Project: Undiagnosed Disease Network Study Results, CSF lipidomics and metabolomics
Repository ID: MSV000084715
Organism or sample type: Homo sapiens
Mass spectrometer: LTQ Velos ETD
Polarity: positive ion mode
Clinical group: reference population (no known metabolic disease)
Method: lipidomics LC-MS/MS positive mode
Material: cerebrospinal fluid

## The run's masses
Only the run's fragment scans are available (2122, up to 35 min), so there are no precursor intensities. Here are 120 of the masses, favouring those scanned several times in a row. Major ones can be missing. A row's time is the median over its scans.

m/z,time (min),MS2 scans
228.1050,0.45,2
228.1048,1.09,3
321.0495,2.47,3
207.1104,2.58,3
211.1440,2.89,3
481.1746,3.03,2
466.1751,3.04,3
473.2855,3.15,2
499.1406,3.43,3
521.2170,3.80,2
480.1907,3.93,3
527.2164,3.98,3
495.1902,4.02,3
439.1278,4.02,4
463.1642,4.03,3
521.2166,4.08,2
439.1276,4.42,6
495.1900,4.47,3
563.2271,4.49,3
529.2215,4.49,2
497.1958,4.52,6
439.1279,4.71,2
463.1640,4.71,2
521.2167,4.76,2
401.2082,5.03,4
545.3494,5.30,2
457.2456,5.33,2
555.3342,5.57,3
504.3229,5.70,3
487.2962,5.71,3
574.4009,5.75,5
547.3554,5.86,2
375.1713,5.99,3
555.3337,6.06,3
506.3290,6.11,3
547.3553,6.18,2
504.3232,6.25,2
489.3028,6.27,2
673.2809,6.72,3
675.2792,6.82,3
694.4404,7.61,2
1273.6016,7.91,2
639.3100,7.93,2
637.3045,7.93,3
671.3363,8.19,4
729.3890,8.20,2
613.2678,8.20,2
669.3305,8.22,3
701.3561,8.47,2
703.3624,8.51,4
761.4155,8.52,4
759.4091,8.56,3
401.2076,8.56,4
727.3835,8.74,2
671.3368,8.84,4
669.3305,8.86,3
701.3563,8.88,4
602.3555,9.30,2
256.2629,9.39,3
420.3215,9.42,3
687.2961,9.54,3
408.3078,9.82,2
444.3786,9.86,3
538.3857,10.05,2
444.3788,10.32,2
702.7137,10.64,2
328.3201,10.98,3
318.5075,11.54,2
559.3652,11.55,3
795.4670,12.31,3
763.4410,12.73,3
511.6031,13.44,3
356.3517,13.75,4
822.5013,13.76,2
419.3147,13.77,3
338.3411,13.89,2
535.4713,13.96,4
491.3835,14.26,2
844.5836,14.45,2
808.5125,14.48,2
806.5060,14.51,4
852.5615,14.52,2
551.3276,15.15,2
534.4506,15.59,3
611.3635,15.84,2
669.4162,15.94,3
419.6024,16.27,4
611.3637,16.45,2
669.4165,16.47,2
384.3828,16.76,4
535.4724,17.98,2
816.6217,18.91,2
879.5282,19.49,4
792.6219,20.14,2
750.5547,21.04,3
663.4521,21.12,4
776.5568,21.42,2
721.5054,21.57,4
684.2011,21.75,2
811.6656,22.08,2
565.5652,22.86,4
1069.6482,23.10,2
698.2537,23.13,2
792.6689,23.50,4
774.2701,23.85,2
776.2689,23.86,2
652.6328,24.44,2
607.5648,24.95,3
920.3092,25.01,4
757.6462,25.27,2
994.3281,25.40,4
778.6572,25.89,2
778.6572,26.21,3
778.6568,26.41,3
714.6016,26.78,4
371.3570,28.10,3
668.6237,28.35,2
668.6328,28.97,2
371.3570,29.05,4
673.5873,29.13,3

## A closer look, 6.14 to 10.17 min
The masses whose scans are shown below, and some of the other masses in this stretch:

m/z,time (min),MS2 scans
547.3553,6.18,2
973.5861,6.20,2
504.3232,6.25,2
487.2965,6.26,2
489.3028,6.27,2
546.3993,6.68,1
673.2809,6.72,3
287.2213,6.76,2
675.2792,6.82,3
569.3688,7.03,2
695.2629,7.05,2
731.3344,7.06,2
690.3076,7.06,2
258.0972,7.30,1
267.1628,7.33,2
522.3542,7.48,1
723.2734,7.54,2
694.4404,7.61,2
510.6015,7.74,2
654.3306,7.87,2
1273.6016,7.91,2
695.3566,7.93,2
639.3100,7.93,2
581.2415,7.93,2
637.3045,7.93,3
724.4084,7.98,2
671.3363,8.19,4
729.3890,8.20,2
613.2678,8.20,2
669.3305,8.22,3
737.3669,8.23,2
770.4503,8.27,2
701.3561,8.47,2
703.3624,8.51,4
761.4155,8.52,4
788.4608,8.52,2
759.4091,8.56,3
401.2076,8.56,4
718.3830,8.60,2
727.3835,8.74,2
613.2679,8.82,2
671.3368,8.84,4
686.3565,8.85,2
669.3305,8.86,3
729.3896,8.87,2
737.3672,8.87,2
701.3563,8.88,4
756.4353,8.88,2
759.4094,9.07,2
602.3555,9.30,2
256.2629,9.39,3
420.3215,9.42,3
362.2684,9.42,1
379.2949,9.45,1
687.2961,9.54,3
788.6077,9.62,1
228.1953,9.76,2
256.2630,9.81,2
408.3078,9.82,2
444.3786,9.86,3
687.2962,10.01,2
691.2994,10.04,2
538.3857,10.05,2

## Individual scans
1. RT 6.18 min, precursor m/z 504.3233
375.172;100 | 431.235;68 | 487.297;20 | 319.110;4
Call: [M+NH4]+ of C29H43O4P; best candidate, uncertain: CC(C)(C)c1cc2c(c(C(C)(C)C)c1)OP(=O)(O)Oc1c(cc(C(C)(C)C)cc1C(C)(C)C)C2.
Annotated peaks:
- m/z 319.110 C17H20O4P+
- m/z 375.172 C21H28O4P+
- m/z 431.235 C25H36O4P+
- m/z 487.297 C29H44O4P+
Possible structures for C29H43O4P [M+NH4]+ (probability):
- 0.62 CC(C)(C)c1cc2c(c(C(C)(C)C)c1)OP(=O)(O)Oc1c(cc(C(C)(C)C)cc1C(C)(C)C)C2
- 0.38 something else

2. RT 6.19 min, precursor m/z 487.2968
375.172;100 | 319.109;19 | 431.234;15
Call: Comes out with scan 1, and the two masses fit one molecule, C29H43O4P, as [M+NH4]+ there and [M+H]+ here. [M+H]+ of C29H43O4P; best candidate, uncertain: CC(C)(C)c1cc2c(c(C(C)(C)C)c1)OP(=O)(O)Oc1c(cc(C(C)(C)C)cc1C(C)(C)C)C2.
Annotated peaks:
- m/z 319.109 C17H20O4P+
- m/z 375.172 C21H28O4P+
- m/z 431.234 C25H36O4P+
Possible structures for C29H43O4P [M+H]+ (probability):
- 0.54 CC(C)(C)c1cc2c(c(C(C)(C)C)c1)OP(=O)(O)Oc1c(cc(C(C)(C)C)cc1C(C)(C)C)C2
- 0.04 CC(C)(C)c1ccc2c(C(C)(C)C)c1Cc1c(C(C)(C)C)ccc(c1C(C)(C)C)OP(=O)(O)O2
- 0.04 COP1(=O)Oc2c(cc(C(C)(C)C)cc2C(C)(C)C)-c2cc(C(C)(C)C)cc(C(C)(C)C)c2O1
- 0.04 CC(C)(C)c1cc2c(c(C(C)(C)C)c1)Cc1c(cc(C(C)(C)C)cc1C(C)(C)C)OP(=O)(O)O2
- 0.34 something else

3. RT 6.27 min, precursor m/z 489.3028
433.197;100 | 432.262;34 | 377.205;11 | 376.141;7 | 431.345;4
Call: Ion formula probably C29H44O4P+. What was isolated is the M+2 isotope of that ion.

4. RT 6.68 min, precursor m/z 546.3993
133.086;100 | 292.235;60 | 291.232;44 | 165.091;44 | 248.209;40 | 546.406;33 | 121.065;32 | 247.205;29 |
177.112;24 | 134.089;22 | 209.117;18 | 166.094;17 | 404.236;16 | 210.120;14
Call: Likely formula C29H52O8 ([M+NH4]+, ion C29H56NO8+).
Annotated peaks:
- m/z 121.065 C8H9O+
- m/z 165.091 C10H13O2+
- m/z 209.117 C12H17O3+
- m/z 247.205 C17H27O+
- m/z 291.232 C19H31O2+
- m/z 546.406 C29H56NO8+ precursor
Possible structures for C29H52O8 [M+NH4]+ (probability):
- 0.35 CCCCCCCCCc1ccc(OCCOCCOCCOCCOCCOCCOCCO)cc1
- 0.15 CCCCCCC(C)(C)c1ccc(OCCOCCOCCOCCOCCOCCOCCO)cc1
- 0.50 something else

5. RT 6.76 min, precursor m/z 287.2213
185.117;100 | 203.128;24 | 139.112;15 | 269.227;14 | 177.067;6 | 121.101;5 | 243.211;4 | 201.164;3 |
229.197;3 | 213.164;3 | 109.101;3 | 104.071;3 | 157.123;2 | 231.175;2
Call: Likely formula C16H30O4 ([M+H]+, ion C16H31O4+). Class: Fatty Acyls.
Annotated peaks:
- m/z 121.101 C9H13+
- m/z 139.112 C9H15O+
- m/z 185.117 C10H17O3+
- m/z 203.128 C10H19O4+
Possible structures for C16H30O4 [M+H]+ (probability):
- 0.24 Diisopropyl sebacate, CC(C)OC(=O)CCCCCCCCC(=O)OC(C)C
- 0.76 something else

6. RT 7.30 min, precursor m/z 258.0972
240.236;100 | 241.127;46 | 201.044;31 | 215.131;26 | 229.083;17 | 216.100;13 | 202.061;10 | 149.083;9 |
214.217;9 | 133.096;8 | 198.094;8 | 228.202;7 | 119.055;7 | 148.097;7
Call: Small ions: 148.097 C6H14NO3+.

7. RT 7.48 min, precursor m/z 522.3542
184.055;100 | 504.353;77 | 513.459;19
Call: Ion formula C26H53NO7P+; adduct and structure open. This scan alone may not settle the call. Much of the strong signal is not assigned to this ion.

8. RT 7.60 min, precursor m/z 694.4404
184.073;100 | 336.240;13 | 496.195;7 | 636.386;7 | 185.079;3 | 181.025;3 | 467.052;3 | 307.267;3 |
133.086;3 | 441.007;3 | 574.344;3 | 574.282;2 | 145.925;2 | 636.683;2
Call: Fragments are those of a phosphatidylcholine. Mass fits PC 30:6, C38H64NO8P, as [M+H]+.
Annotated peaks:
- m/z 184.073 C5H15NO4P+

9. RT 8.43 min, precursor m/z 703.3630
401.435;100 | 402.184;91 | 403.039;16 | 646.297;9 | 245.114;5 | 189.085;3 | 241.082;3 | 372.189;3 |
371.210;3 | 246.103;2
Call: Ion formula probably C35H59O10P2+. What was isolated is the M+2 isotope of that ion.

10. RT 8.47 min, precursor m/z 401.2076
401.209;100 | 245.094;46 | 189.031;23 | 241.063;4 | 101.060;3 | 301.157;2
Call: Candidate ion formulas, none certain: C22H29N2O5+, score 0.50.

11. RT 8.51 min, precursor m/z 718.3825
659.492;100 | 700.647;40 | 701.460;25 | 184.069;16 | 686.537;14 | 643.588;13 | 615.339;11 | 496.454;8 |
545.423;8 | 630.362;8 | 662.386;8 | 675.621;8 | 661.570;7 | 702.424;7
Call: Ion formula probably C35H62NO10P2+. Another ion of the same compound would help confirm this. Much of the strong signal is not assigned to this ion.

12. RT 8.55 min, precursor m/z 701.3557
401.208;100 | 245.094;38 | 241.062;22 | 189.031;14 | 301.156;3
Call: Ion formula probably C35H59O10P2+.
Annotated peaks:
- m/z 189.031 C7H10O4P+
- m/z 241.062 C11H14O4P+
- m/z 245.094 C11H18O4P+
- m/z 401.208 C20H34O6P+

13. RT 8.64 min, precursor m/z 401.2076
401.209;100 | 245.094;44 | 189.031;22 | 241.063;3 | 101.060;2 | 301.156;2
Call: Candidate ion formulas, none certain: C22H29N2O5+, score 0.43; C20H34O6P+, score 0.20.

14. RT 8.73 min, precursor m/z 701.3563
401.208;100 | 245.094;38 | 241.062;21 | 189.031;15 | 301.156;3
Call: Ion formula probably C35H59O10P2+.
Annotated peaks:
- m/z 189.031 C7H10O4P+
- m/z 241.062 C11H14O4P+
- m/z 245.094 C11H18O4P+
- m/z 401.208 C20H34O6P+

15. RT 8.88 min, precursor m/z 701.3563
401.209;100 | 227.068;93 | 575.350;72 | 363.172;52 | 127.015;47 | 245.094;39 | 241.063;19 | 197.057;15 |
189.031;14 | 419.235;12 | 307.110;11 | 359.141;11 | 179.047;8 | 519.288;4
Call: Ion formula probably C35H59O10P2+.
Annotated peaks:
- m/z 127.015 C2H8O4P+
- m/z 179.047 C6H12O4P+
- m/z 189.031 C7H10O4P+
- m/z 197.057 C6H14O5P+
- m/z 227.068 C7H16O6P+
- m/z 241.063 C11H14O4P+
- m/z 245.094 C11H18O4P+
- m/z 401.209 C20H34O6P+

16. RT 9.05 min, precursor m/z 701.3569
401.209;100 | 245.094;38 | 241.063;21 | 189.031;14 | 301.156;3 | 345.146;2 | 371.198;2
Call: Ion formula probably C35H59O10P2+.
Annotated peaks:
- m/z 189.031 C7H10O4P+
- m/z 241.063 C11H14O4P+
- m/z 245.094 C11H18O4P+
- m/z 401.209 C20H34O6P+

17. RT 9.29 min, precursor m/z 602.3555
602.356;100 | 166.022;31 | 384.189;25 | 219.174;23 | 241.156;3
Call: [M+Na]+ of C34H49N3O5, probably Cn1c(=O)n(Cc2cc(C(C)(C)C)c(O)c(C(C)(C)C)c2)c(=O)n(Cc2cc(C(C)(C)C)c(O)c(C(C)(C)C)c2)c1=O. Class: Benzene and substituted derivatives.
Annotated peaks:
- m/z 166.022 C4H5N3NaO3+
- m/z 602.356 C34H49N3NaO5+ precursor
Possible structures for C34H49N3O5 [M+Na]+ (probability):
- 0.77 Cn1c(=O)n(Cc2cc(C(C)(C)C)c(O)c(C(C)(C)C)c2)c(=O)n(Cc2cc(C(C)(C)C)c(O)c(C(C)(C)C)c2)c1=O
- 0.23 something else

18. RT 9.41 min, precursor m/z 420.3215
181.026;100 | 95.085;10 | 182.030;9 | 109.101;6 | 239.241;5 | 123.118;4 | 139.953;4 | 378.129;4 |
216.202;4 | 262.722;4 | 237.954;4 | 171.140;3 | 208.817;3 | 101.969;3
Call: Ion formula probably C24H42N3O3+. Another ion of the same compound would help confirm this.

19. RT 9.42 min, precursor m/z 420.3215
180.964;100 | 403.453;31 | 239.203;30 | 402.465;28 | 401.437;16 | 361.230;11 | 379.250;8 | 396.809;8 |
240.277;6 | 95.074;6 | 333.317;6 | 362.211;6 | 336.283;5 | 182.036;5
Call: Ion formula probably C24H42N3O3+. Another ion of the same compound would help confirm this. Much of the strong signal is not assigned to this ion.

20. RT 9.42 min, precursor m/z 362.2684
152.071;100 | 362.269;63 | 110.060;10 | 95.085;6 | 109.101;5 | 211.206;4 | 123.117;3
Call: [M+H]+ of C22H35NO3; a weak lead is (4-acetamidophenyl) tetradecanoate, CCCCCCCCCCCCCC(=O)Oc1ccc(NC(C)=O)cc1 or something close to it.
Annotated peaks:
- m/z 95.085 C7H11+
- m/z 109.101 C8H13+
- m/z 110.060 C6H8NO+
- m/z 152.071 C8H10NO2+
- m/z 211.206 C14H27O+
- m/z 362.269 C22H36NO3+ precursor

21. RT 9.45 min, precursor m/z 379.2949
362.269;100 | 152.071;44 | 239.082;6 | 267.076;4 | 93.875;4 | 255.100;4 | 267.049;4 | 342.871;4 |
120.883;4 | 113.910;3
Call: Appears at about the same time as scan 20, and the two masses fit one molecule, C22H35NO3, as [M+H]+ there and [M+NH4]+ here. So this ion is probably C22H39N2O3+.
Annotated peaks:
- m/z 152.071 C8H10NO2+
- m/z 362.269 C22H36NO3+

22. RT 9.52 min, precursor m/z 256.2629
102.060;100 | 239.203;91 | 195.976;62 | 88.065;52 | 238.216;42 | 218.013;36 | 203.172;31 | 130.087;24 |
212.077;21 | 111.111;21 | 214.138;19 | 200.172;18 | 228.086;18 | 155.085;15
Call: Ion formula probably C16H34NO+. This scan alone may not settle the call.

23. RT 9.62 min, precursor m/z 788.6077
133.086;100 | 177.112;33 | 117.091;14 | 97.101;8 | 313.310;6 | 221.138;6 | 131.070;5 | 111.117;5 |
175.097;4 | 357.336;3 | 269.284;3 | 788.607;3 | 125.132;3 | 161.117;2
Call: [M+NH4]+ of C40H82O13; a weak lead is CCCCCCCCCCCCCCCCOCCOCCOCCOCCOCCOCCOCCOCCOCCOCCOCCOCCO or something close to it. Class: Organooxygen compounds.
Annotated peaks:
- m/z 97.101 C7H13+
- m/z 111.117 C8H15+
- m/z 117.091 C6H13O2+
- m/z 131.070 C6H11O3+
- m/z 133.086 C6H13O3+
- m/z 175.097 C8H15O4+
- m/z 177.112 C8H17O4+
- m/z 221.138 C10H21O5+
- m/z 313.310 C20H41O2+
- m/z 788.607 C40H86NO13+ precursor

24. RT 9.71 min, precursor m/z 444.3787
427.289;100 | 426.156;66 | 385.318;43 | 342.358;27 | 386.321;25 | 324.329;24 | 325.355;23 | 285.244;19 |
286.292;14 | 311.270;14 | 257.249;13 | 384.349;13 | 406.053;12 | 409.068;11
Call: Ion formula probably C24H50N3O4+. This scan alone may not settle the call.

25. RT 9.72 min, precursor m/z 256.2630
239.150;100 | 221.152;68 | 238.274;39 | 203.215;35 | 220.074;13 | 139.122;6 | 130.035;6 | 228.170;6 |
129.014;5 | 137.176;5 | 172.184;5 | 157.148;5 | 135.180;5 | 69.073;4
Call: Ion formula probably C16H34NO+. This scan alone may not settle the call. Much of the strong signal is not assigned to this ion.

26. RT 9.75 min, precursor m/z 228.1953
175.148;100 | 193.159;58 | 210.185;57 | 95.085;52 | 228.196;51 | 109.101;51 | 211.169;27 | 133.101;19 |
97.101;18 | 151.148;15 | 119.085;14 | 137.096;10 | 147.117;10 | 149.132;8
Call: Ion formula C13H26NO2+; adduct and structure open. Class: Fatty Acyls. This scan alone may not settle the call.
Annotated peaks:
- m/z 95.085 C7H11+
- m/z 97.101 C7H13+
- m/z 109.101 C8H13+
- m/z 119.085 C9H11+
- m/z 133.101 C10H13+
- m/z 147.117 C11H15+
- m/z 149.132 C11H17+
- m/z 151.148 C11H19+
- m/z 175.148 C13H19+
- m/z 193.159 C13H21O+
- m/z 210.185 C13H24NO+
- m/z 211.169 C13H23O2+
- m/z 228.196 C13H26NO2+ precursor

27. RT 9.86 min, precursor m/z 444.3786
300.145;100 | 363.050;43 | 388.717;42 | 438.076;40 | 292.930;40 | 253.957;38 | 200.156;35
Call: Ion formula probably C24H50N3O4+. This scan alone may not settle the call.

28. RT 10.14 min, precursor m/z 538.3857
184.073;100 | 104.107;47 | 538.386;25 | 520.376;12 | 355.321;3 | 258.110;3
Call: lysophosphatidylcholine; LPC 19:0; C27H56NO7P; [M+H]+.
Annotated peaks:
- m/z 104.107 C5H14NO+
- m/z 184.073 C5H15NO4P+
- m/z 520.376 C27H55NO6P+
- m/z 538.386 C27H57NO7P+ precursor

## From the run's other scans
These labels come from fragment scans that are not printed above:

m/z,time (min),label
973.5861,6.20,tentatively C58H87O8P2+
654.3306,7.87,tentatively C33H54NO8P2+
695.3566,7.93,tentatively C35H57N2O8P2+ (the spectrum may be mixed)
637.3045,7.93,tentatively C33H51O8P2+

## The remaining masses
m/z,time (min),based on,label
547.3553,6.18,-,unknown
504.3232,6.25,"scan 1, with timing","probably [M+NH4]+ of the molecule that gives 487.2965 (C29H43O4P), usually a lab contaminant"
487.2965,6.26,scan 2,"tentatively CC(C)(C)c1cc2c(c(C(C)(C)C)c1)OP(=O)(O)Oc1c(cc(C(C)(C)C)cc1C(C)(C)C)C2, C29H43O4P [M+H]+, usually a lab contaminant"
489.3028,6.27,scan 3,perhaps an isotope peak of C29H44O4P+
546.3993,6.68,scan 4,"probably C29H52O8 [M+NH4]+, in a PEG-type series, so probably a contaminant"
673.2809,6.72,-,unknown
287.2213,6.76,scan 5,probably C16H30O4 [M+H]+
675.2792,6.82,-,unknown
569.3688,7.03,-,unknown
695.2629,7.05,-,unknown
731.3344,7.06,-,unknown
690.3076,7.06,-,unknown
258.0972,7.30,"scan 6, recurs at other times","unknown (perhaps background, or a peak's tail)"
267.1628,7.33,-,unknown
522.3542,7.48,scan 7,probably C26H53NO7P+ (the spectrum may be mixed)
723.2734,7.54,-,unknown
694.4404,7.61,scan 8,"PC 30:6, C38H64NO8P [M+H]+"
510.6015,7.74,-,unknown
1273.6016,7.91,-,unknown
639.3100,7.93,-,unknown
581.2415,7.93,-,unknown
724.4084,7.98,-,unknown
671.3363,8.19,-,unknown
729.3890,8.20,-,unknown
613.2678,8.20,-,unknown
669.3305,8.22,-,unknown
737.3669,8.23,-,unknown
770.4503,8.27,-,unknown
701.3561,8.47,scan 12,tentatively C35H59O10P2+
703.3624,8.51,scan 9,perhaps an isotope peak of C35H59O10P2+
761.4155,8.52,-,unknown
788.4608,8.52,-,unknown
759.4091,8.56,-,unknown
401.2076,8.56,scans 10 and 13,unknown
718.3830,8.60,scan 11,tentatively C35H62NO10P2+ (the spectrum may be mixed)
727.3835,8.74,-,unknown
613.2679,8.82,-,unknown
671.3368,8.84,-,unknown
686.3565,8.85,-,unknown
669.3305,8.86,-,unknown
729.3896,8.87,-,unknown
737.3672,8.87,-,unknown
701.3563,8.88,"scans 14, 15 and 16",tentatively C35H59O10P2+
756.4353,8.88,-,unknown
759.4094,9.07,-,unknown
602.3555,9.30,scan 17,"likely Cn1c(=O)n(Cc2cc(C(C)(C)C)c(O)c(C(C)(C)C)c2)c(=O)n(Cc2cc(C(C)(C)C)c(O)c(C(C)(C)C)c2)c1=O, C34H49N3O5 [M+Na]+, usually a lab contaminant"
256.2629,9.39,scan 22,tentatively C16H34NO+
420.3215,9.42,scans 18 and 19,tentatively C24H42N3O3+
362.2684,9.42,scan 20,"tentatively (4-acetamidophenyl) tetradecanoate or an isomer, C22H35NO3 [M+H]+"
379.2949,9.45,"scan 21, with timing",probably [M+NH4]+ of the molecule that gives 362.2684 (tentatively (4-acetamidophenyl) tetradecanoate or an isomer)
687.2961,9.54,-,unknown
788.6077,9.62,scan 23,"tentatively CCCCCCCCCCCCCCCCOCCOCCOCCOCCOCCOCCOCCOCCOCCOCCOCCOCCO or an isomer, C40H82O13 [M+NH4]+, usually a lab contaminant"
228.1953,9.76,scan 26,probably C13H26NO2+
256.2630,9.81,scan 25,tentatively C16H34NO+ (the spectrum may be mixed)
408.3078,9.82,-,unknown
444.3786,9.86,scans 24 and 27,tentatively C24H50N3O4+
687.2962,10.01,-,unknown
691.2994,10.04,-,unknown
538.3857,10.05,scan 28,"LPC 19:0, C27H56NO7P [M+H]+"

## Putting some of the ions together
- At 6.26 min, 2 masses probably come from one molecule, tentatively CC(C)(C)c1cc2c(c(C(C)(C)C)c1)OP(=O)(O)Oc1c(cc(C(C)(C)C)cc1C(C)(C)C)C2 (C29H43O4P), usually a lab contaminant: 487.2965 [M+H]+ and 504.3232 [M+NH4]+.
- At 9.42 min, 2 masses probably come from one molecule, tentatively (4-acetamidophenyl) tetradecanoate or an isomer (C22H35NO3): 362.2684 [M+H]+ and 379.2949 [M+NH4]+.